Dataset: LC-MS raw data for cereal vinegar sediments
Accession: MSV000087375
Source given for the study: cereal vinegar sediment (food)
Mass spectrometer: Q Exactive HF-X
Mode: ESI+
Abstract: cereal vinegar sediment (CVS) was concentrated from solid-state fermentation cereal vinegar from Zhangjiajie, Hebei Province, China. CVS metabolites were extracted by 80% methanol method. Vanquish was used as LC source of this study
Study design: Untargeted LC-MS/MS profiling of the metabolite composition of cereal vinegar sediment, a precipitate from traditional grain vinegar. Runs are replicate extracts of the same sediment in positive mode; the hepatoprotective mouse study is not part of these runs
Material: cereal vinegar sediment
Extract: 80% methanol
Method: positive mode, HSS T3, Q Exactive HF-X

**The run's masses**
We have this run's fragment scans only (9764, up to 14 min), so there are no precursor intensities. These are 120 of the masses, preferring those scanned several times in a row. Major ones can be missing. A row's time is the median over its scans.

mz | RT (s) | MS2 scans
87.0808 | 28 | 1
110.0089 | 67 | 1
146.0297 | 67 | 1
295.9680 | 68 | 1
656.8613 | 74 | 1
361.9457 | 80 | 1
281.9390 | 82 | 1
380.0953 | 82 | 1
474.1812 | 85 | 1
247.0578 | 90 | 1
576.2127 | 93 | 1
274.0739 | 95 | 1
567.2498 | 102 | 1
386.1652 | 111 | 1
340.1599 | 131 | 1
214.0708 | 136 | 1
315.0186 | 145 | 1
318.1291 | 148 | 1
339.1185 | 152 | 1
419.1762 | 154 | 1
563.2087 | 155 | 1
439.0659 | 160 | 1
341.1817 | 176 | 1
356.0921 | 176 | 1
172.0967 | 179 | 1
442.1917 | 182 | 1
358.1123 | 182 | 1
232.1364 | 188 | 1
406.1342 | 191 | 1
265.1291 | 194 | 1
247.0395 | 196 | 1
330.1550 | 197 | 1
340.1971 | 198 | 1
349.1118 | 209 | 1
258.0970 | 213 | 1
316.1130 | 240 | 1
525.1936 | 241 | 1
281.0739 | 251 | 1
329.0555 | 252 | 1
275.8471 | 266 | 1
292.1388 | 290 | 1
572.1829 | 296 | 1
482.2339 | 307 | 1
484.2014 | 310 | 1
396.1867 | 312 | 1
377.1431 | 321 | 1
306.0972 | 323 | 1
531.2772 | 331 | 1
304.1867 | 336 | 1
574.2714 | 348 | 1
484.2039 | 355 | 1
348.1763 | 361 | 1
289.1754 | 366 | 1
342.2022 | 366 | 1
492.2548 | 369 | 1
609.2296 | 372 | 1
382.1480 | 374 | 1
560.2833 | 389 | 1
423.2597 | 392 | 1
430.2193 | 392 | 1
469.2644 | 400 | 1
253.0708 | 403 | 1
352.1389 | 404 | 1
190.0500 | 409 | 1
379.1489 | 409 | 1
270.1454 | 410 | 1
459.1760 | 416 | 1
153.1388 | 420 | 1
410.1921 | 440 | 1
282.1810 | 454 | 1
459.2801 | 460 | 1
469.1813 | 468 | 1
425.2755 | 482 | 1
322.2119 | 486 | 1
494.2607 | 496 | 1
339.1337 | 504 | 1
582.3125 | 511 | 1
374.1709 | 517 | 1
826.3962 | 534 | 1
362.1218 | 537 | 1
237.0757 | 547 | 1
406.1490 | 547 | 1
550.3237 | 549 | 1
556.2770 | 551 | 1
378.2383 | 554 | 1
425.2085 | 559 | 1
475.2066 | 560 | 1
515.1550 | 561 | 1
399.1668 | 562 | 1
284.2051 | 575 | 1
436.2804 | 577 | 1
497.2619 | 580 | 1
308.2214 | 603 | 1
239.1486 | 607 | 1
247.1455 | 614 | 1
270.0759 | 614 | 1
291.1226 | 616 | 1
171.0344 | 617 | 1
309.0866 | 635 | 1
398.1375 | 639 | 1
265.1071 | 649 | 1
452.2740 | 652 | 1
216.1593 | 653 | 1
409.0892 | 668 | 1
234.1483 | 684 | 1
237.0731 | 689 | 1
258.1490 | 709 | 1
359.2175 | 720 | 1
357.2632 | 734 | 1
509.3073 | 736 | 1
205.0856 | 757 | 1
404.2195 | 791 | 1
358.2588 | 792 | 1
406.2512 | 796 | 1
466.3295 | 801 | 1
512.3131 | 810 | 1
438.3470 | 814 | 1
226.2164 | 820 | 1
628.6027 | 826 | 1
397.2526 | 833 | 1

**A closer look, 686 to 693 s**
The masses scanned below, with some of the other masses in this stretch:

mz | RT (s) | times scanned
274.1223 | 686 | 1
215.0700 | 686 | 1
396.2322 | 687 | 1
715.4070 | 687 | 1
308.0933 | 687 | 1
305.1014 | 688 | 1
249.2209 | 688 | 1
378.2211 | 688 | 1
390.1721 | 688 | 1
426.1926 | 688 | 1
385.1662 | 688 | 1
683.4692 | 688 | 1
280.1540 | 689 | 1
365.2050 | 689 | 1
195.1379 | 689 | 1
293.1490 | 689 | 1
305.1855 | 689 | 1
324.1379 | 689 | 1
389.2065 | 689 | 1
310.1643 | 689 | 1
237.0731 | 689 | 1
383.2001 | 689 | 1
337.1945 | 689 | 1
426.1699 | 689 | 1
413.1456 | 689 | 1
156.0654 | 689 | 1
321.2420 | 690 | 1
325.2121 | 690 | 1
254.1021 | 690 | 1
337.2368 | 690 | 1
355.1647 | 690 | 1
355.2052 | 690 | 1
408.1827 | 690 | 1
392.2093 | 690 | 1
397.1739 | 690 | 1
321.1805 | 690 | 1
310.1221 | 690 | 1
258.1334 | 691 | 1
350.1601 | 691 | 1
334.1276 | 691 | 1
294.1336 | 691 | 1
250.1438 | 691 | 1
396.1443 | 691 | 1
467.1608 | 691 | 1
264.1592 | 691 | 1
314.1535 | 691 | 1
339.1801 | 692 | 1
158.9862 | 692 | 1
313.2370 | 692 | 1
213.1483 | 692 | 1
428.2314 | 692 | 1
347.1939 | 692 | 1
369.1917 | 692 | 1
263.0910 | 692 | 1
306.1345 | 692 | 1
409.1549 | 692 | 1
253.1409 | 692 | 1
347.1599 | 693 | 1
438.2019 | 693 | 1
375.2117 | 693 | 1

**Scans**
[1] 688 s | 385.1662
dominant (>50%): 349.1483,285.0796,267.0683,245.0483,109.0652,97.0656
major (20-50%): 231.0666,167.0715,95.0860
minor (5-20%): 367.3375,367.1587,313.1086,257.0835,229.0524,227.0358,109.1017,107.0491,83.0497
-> Mass differences fit H2O to 367.1587. Low-mass fragments fit 167.0715 C9H11O3+, 109.1017 C8H13+, 109.0652 C7H9O+, 97.0656 C6H9O+, 95.0860 C7H11+, 83.0497 C5H7O+. Candidate ion formulas, none certain: C20H22FN4O3+, score 0.16. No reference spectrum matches.

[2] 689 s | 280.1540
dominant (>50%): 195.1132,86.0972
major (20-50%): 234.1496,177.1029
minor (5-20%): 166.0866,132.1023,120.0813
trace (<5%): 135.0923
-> Ion formula probably C15H22NO4+. Likely class: Carboxylic acids and derivatives.
Peak formulas, by exact mass:
234.1496 C14H20NO2+ loss of CH2O2
166.0866 C9H12NO2+
132.1023 C6H14NO2+
120.0813 C8H10N+
86.0972 C5H12N+

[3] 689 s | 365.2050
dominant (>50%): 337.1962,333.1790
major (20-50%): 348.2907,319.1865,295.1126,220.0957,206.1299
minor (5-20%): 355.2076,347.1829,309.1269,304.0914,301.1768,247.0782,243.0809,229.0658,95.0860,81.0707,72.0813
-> Low-mass fragments fit 95.0860 C7H11+, 81.0707 C6H9+, 72.0813 C4H10N+. Formula: undetermined. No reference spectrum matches.

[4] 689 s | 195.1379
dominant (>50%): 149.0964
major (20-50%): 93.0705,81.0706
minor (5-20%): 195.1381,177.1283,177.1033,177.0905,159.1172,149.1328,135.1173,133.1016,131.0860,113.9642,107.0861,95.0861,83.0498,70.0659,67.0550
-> Mass differences fit H2O to 177.1283, CH2O2 to 149.1328, C2H6O to 149.0964, C2H4O2 to 135.1173. Low-mass fragments fit 149.1328 C11H17+, 149.0964 C10H13O+, 135.1173 C10H15+, 133.1016 C10H13+, 107.0861 C8H11+, 95.0861 C7H11+, 93.0705 C7H9+, 83.0498 C5H7O+, 81.0706 C6H9+, 67.0550 C5H7+. Formula: undetermined. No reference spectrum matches.

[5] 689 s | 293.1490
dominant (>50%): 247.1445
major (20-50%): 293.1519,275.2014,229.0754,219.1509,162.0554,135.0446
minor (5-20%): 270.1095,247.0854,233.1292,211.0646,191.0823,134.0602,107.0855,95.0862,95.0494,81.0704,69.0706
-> Ion formula probably C15H21N2O4+. This scan alone may not settle the call.
Peak formulas, by exact mass:
293.1519 precursor
247.1445 C14H19N2O2+ loss of CH2O2
247.0854 C13H13NO4+•
233.1292 C13H17N2O2+ loss of C2H4O2
219.1509 C13H19N2O+ loss of C2H2O3
211.0646 C13H9NO2+•
191.0823 C10H11N2O2+
162.0554 C9H8NO2+
135.0446 C8H7O2+
134.0602 C8H8NO+
107.0855 C8H11+
95.0862 C7H11+
95.0494 C6H7O+
81.0704 C6H9+
69.0706 C5H9+

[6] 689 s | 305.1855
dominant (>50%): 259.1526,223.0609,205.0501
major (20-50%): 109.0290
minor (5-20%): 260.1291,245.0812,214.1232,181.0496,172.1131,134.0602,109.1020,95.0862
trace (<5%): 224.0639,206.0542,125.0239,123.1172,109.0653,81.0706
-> Ion formula probably C17H25N2O3+. This ion alone may not settle the call. Some main peaks are unassigned, so the spectrum may be mixed.

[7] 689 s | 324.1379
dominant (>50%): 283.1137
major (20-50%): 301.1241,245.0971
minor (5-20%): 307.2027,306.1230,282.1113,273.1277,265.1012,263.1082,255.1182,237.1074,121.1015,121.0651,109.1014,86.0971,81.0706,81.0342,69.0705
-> Candidate ion formulas, none certain: C23H18NO+, score 0.72. Under C23H18NO+: assigned product ions: 283.1137 C21H15O+, 255.1182 C20H15+, 245.0971 C18H13O+, 121.0651 C8H9O+, 81.0706 C6H9+, 81.0342 C5H5O+, 69.0705 C5H9+. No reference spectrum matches.

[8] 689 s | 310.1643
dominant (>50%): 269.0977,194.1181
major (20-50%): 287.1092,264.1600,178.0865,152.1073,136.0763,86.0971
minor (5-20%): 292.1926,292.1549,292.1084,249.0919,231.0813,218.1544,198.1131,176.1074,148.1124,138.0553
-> Ion formula probably C16H24NO5+.
Peak formulas, by exact mass:
292.1549 C16H22NO4+ loss of H2O
264.1600 C15H22NO3+ loss of CH2O2
218.1544 C14H20NO+ loss of C2H4O4
198.1131 C10H16NO3+
194.1181 C11H16NO2+
178.0865 C10H12NO2+
176.1074 C11H14NO+
152.1073 C9H14NO+
148.1124 C10H14N+
138.0553 C7H8NO2+
136.0763 C8H10NO+
86.0971 C5H12N+

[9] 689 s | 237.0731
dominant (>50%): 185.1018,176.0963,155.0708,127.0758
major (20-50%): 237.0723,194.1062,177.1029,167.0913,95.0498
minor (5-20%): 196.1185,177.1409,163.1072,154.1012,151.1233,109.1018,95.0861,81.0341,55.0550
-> Ion formula probably C10H14NaO5+. This ion alone may not settle the call.

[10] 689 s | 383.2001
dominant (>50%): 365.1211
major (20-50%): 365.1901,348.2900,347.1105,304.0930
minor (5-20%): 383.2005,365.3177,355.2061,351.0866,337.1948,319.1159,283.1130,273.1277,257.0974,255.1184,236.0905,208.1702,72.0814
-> Mass differences fit CO to 355.2061. Low-mass fragments fit 72.0814 C4H10N+. Formula: undetermined. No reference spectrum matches.

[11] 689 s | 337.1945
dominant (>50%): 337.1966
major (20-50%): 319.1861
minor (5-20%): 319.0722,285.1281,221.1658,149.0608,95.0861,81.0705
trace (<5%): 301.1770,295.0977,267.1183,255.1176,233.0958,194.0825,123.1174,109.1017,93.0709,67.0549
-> Mass differences fit H2O to 319.1861. Low-mass fragments fit 123.1174 C9H15+, 109.1017 C8H13+, 95.0861 C7H11+, 93.0709 C7H9+, 81.0705 C6H9+, 67.0549 C5H7+. Formula: undetermined. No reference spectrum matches.

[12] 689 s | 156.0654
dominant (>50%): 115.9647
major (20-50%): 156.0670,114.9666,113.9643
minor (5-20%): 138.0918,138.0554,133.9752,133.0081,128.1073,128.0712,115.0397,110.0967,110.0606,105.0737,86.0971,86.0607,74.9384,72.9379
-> Ion formula probably C7H10NO3+. This spectrum alone may not be enough to confirm it.

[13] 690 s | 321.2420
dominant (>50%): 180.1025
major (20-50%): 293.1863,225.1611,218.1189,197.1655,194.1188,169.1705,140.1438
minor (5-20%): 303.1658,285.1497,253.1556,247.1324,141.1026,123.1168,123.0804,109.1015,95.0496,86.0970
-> Low-mass fragments fit 169.1705 C10H21N2+, 140.1438 C9H18N+, 109.1015 C8H13+, 95.0496 C6H7O+, 86.0970 C5H12N+. Possible markers: 86.0970 (leucine or isoleucine immonium). Formula: undetermined. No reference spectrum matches.

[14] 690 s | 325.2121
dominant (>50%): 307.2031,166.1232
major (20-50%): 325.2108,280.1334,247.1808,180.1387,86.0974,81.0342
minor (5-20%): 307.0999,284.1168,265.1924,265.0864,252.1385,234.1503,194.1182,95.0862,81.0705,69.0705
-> Ion formula probably C17H29N2O4+.
Peak formulas, by exact mass:
325.2108 precursor
307.2031 C17H27N2O3+ loss of H2O
265.1924 C15H25N2O2+ loss of C2H4O2
247.1808 C15H23N2O+ loss of C2H6O3
234.1503 C14H20NO2+ loss of C3H9NO2
194.1182 C11H16NO2+
180.1387 C11H18NO+
166.1232 C10H16NO+
95.0862 C7H11+
86.0974 C5H12N+
81.0705 C6H9+
81.0342 C5H5O+
69.0705 C5H9+

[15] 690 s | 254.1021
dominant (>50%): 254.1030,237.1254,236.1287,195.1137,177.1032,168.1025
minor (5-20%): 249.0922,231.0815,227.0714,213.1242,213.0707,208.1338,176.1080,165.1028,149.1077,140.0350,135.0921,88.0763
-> Ion formula probably C12H16NO5+. This ion alone may not settle the call.

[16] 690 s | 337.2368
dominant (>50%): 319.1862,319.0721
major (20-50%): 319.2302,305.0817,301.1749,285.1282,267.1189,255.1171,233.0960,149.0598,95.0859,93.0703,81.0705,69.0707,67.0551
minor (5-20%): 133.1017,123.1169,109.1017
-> Ion formula C20H33O4+; adduct and structure open.

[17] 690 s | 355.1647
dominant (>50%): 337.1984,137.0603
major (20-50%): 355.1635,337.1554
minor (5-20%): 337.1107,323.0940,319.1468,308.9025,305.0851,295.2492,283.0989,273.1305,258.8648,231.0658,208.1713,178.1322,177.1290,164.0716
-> Ion formula probably C20H23N2O4+.

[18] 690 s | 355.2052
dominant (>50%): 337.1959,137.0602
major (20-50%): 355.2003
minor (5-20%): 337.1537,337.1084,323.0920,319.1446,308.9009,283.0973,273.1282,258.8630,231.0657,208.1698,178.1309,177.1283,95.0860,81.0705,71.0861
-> Mass differences fit H2O to 337.1959. Low-mass fragments fit 95.0860 C7H11+, 81.0705 C6H9+, 71.0861 C5H11+. Candidate ion formulas, none certain: C18H31N2O3S+, score 0.42. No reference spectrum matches.

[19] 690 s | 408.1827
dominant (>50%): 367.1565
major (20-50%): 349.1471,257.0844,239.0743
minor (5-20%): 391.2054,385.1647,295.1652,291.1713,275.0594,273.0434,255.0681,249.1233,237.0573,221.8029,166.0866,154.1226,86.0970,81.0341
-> Low-mass fragments fit 86.0970 C5H12N+, 81.0341 C5H5O+. Formula: undetermined. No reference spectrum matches.

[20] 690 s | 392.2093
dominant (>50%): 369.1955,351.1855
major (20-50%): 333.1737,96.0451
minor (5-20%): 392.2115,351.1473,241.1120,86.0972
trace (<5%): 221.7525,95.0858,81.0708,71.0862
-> Low-mass fragments fit 96.0451 C5H6NO+, 86.0972 C5H12N+. Formula: undetermined. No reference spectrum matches.

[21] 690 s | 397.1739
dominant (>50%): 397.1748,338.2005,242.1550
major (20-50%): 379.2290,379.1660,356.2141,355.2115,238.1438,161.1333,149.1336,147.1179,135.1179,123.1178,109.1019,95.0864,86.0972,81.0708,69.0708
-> Ion formula probably C20H26N2NaO5+. This ion alone may not settle the call.
Peak formulas, by exact mass:
397.1748 precursor
379.1660 C20H24N2NaO4+ loss of H2O
242.1550 C16H20NO+
161.1333 C12H17+
149.1336 C11H17+
147.1179 C11H15+
135.1179 C10H15+
123.1178 C9H15+
109.1019 C8H13+
95.0864 C7H11+
86.0972 C5H12N+
81.0708 C6H9+
69.0708 C5H9+

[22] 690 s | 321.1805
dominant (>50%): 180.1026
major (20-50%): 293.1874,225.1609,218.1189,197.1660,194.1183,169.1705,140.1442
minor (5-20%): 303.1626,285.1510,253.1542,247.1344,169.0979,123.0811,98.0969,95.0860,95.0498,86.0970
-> Likely formula C17H24N2O4 ([M+H]+, ion C17H25N2O4+).
Peak formulas, by exact mass:
293.1874 C16H25N2O3+ loss of CO
247.1344 C15H19O3+ loss of C2H6N2O
225.1609 C12H21N2O2+ loss of C5H4O2
218.1189 C13H16NO2+
197.1660 C11H21N2O+
194.1183 C11H16NO2+
180.1026 C10H14NO2+
169.1705 C10H21N2+
169.0979 C8H13N2O2+
140.1442 C9H18N+
123.0811 C8H11O+
98.0969 C6H12N+
95.0860 C7H11+
95.0498 C6H7O+
86.0970 C5H12N+

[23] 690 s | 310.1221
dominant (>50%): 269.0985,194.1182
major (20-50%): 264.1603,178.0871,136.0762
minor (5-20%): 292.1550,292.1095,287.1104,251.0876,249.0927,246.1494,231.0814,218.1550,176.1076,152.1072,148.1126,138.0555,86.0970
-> Low-mass fragments fit 148.1126 C10H14N+, 138.0555 C7H8NO2+, 136.0762 C8H10NO+, 86.0970 C5H12N+. Possible markers: 136.0762 (tyrosine immonium). Formula: undetermined. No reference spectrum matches.

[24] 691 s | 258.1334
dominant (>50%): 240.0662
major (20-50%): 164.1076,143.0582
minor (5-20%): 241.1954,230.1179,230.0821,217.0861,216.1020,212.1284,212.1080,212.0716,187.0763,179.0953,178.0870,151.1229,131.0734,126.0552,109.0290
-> Ion formula probably C12H20NO5+. This ion alone may not settle the call.

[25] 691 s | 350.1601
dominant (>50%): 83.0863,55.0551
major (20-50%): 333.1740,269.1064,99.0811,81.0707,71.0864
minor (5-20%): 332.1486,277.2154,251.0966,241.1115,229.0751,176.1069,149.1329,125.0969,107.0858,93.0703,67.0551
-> Likely formula C18H23NO6 ([M+H]+, ion C18H24NO6+).
Peak formulas, by exact mass:
269.1064 C16H15NO3+•
229.0751 C13H11NO3+•
176.1069 C11H14NO+
149.1329 C11H17+
125.0969 C8H13O+
107.0858 C8H11+
99.0811 C6H11O+
93.0703 C7H9+
83.0863 C6H11+
81.0707 C6H9+
71.0864 C5H11+
67.0551 C5H7+
55.0551 C4H7+

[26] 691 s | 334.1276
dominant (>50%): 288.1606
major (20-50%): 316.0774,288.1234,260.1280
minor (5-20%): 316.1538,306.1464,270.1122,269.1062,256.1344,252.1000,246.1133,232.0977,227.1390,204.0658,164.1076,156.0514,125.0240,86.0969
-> Mass differences fit CH2O2 to 288.1234, CH2O2 + H2O to 270.1122, C2H2O3 to 260.1280. Low-mass fragments fit 164.1076 C10H14NO+, 125.0240 C6H5O3+, 86.0969 C5H12N+. Formula: undetermined. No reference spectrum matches.

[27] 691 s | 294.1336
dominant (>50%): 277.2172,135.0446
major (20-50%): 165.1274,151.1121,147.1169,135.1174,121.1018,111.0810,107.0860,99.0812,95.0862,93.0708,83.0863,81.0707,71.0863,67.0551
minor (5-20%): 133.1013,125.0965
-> Ion formula C15H20NO5+; adduct and structure open.
Peak formulas, by exact mass:
165.1274 C11H17O+
151.1121 C10H15O+
147.1169 C11H15+
135.1174 C10H15+
135.0446 C8H7O2+
133.1013 C10H13+
125.0965 C8H13O+
121.1018 C9H13+
111.0810 C7H11O+
107.0860 C8H11+
99.0812 C6H11O+
95.0862 C7H11+
93.0708 C7H9+
83.0863 C6H11+
81.0707 C6H9+
71.0863 C5H11+
67.0551 C5H7+

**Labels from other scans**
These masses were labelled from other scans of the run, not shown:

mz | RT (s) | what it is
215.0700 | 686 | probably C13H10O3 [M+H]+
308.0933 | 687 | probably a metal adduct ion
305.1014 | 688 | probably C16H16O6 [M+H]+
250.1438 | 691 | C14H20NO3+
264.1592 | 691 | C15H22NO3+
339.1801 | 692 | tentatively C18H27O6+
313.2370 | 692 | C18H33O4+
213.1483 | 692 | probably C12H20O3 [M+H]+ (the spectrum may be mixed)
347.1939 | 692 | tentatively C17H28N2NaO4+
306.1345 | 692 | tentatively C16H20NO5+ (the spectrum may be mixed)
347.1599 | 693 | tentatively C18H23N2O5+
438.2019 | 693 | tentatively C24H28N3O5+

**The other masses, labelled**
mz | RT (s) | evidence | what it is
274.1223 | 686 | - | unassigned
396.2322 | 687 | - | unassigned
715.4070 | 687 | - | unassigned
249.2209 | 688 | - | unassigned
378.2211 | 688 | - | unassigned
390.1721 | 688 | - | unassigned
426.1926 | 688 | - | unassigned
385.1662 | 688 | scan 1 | unassigned
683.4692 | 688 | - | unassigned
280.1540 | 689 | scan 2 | tentatively C15H22NO4+
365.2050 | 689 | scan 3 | unassigned
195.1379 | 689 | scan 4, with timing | probably [M+H-H2O]+ of the molecule that gives 213.1483 (C12H20O3)
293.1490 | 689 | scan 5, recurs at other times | tentatively C15H21N2O4+ (perhaps background, or a peak's tail)
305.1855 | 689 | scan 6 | tentatively C17H25N2O3+ (the spectrum may be mixed)
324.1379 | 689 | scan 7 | unassigned
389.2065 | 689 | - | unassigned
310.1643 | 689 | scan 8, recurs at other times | tentatively C16H24NO5+ (perhaps background, or a peak's tail)
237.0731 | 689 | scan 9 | tentatively C10H14NaO5+
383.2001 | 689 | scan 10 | unassigned
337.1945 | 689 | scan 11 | unassigned
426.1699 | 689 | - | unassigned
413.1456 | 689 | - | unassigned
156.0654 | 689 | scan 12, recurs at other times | tentatively C7H10NO3+ (perhaps background, or a peak's tail)
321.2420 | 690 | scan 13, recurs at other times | unassigned (perhaps background, or a peak's tail)
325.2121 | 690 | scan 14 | tentatively C17H29N2O4+
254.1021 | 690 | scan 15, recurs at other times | tentatively C12H16NO5+ (perhaps background, or a peak's tail)
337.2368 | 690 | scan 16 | probably C20H33O4+
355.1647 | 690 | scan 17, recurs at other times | tentatively C20H23N2O4+ (perhaps background, or a peak's tail)
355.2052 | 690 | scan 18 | unassigned
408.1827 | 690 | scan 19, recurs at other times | unassigned (perhaps background, or a peak's tail)
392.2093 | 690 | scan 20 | unassigned
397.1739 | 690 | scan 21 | tentatively C20H26N2NaO5+
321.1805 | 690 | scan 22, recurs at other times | probably C17H24N2O4 [M+H]+ (perhaps background, or a peak's tail)
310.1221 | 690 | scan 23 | unassigned
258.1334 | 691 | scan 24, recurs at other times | tentatively C12H20NO5+ (perhaps background, or a peak's tail)
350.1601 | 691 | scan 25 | probably C18H23NO6 [M+H]+
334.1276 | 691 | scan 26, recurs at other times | unassigned (perhaps background, or a peak's tail)
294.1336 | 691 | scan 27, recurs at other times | C15H20NO5+ (perhaps background, or a peak's tail)
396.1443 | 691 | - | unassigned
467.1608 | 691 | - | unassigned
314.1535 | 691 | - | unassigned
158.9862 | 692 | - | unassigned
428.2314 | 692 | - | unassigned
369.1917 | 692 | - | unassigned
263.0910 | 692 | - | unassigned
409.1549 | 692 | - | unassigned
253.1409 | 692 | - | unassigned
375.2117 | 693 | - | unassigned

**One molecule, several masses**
- At 692 s, 2 masses probably come from one molecule, C12H20O3: 213.1483 [M+H]+ and 195.1379 [M+H-H2O]+.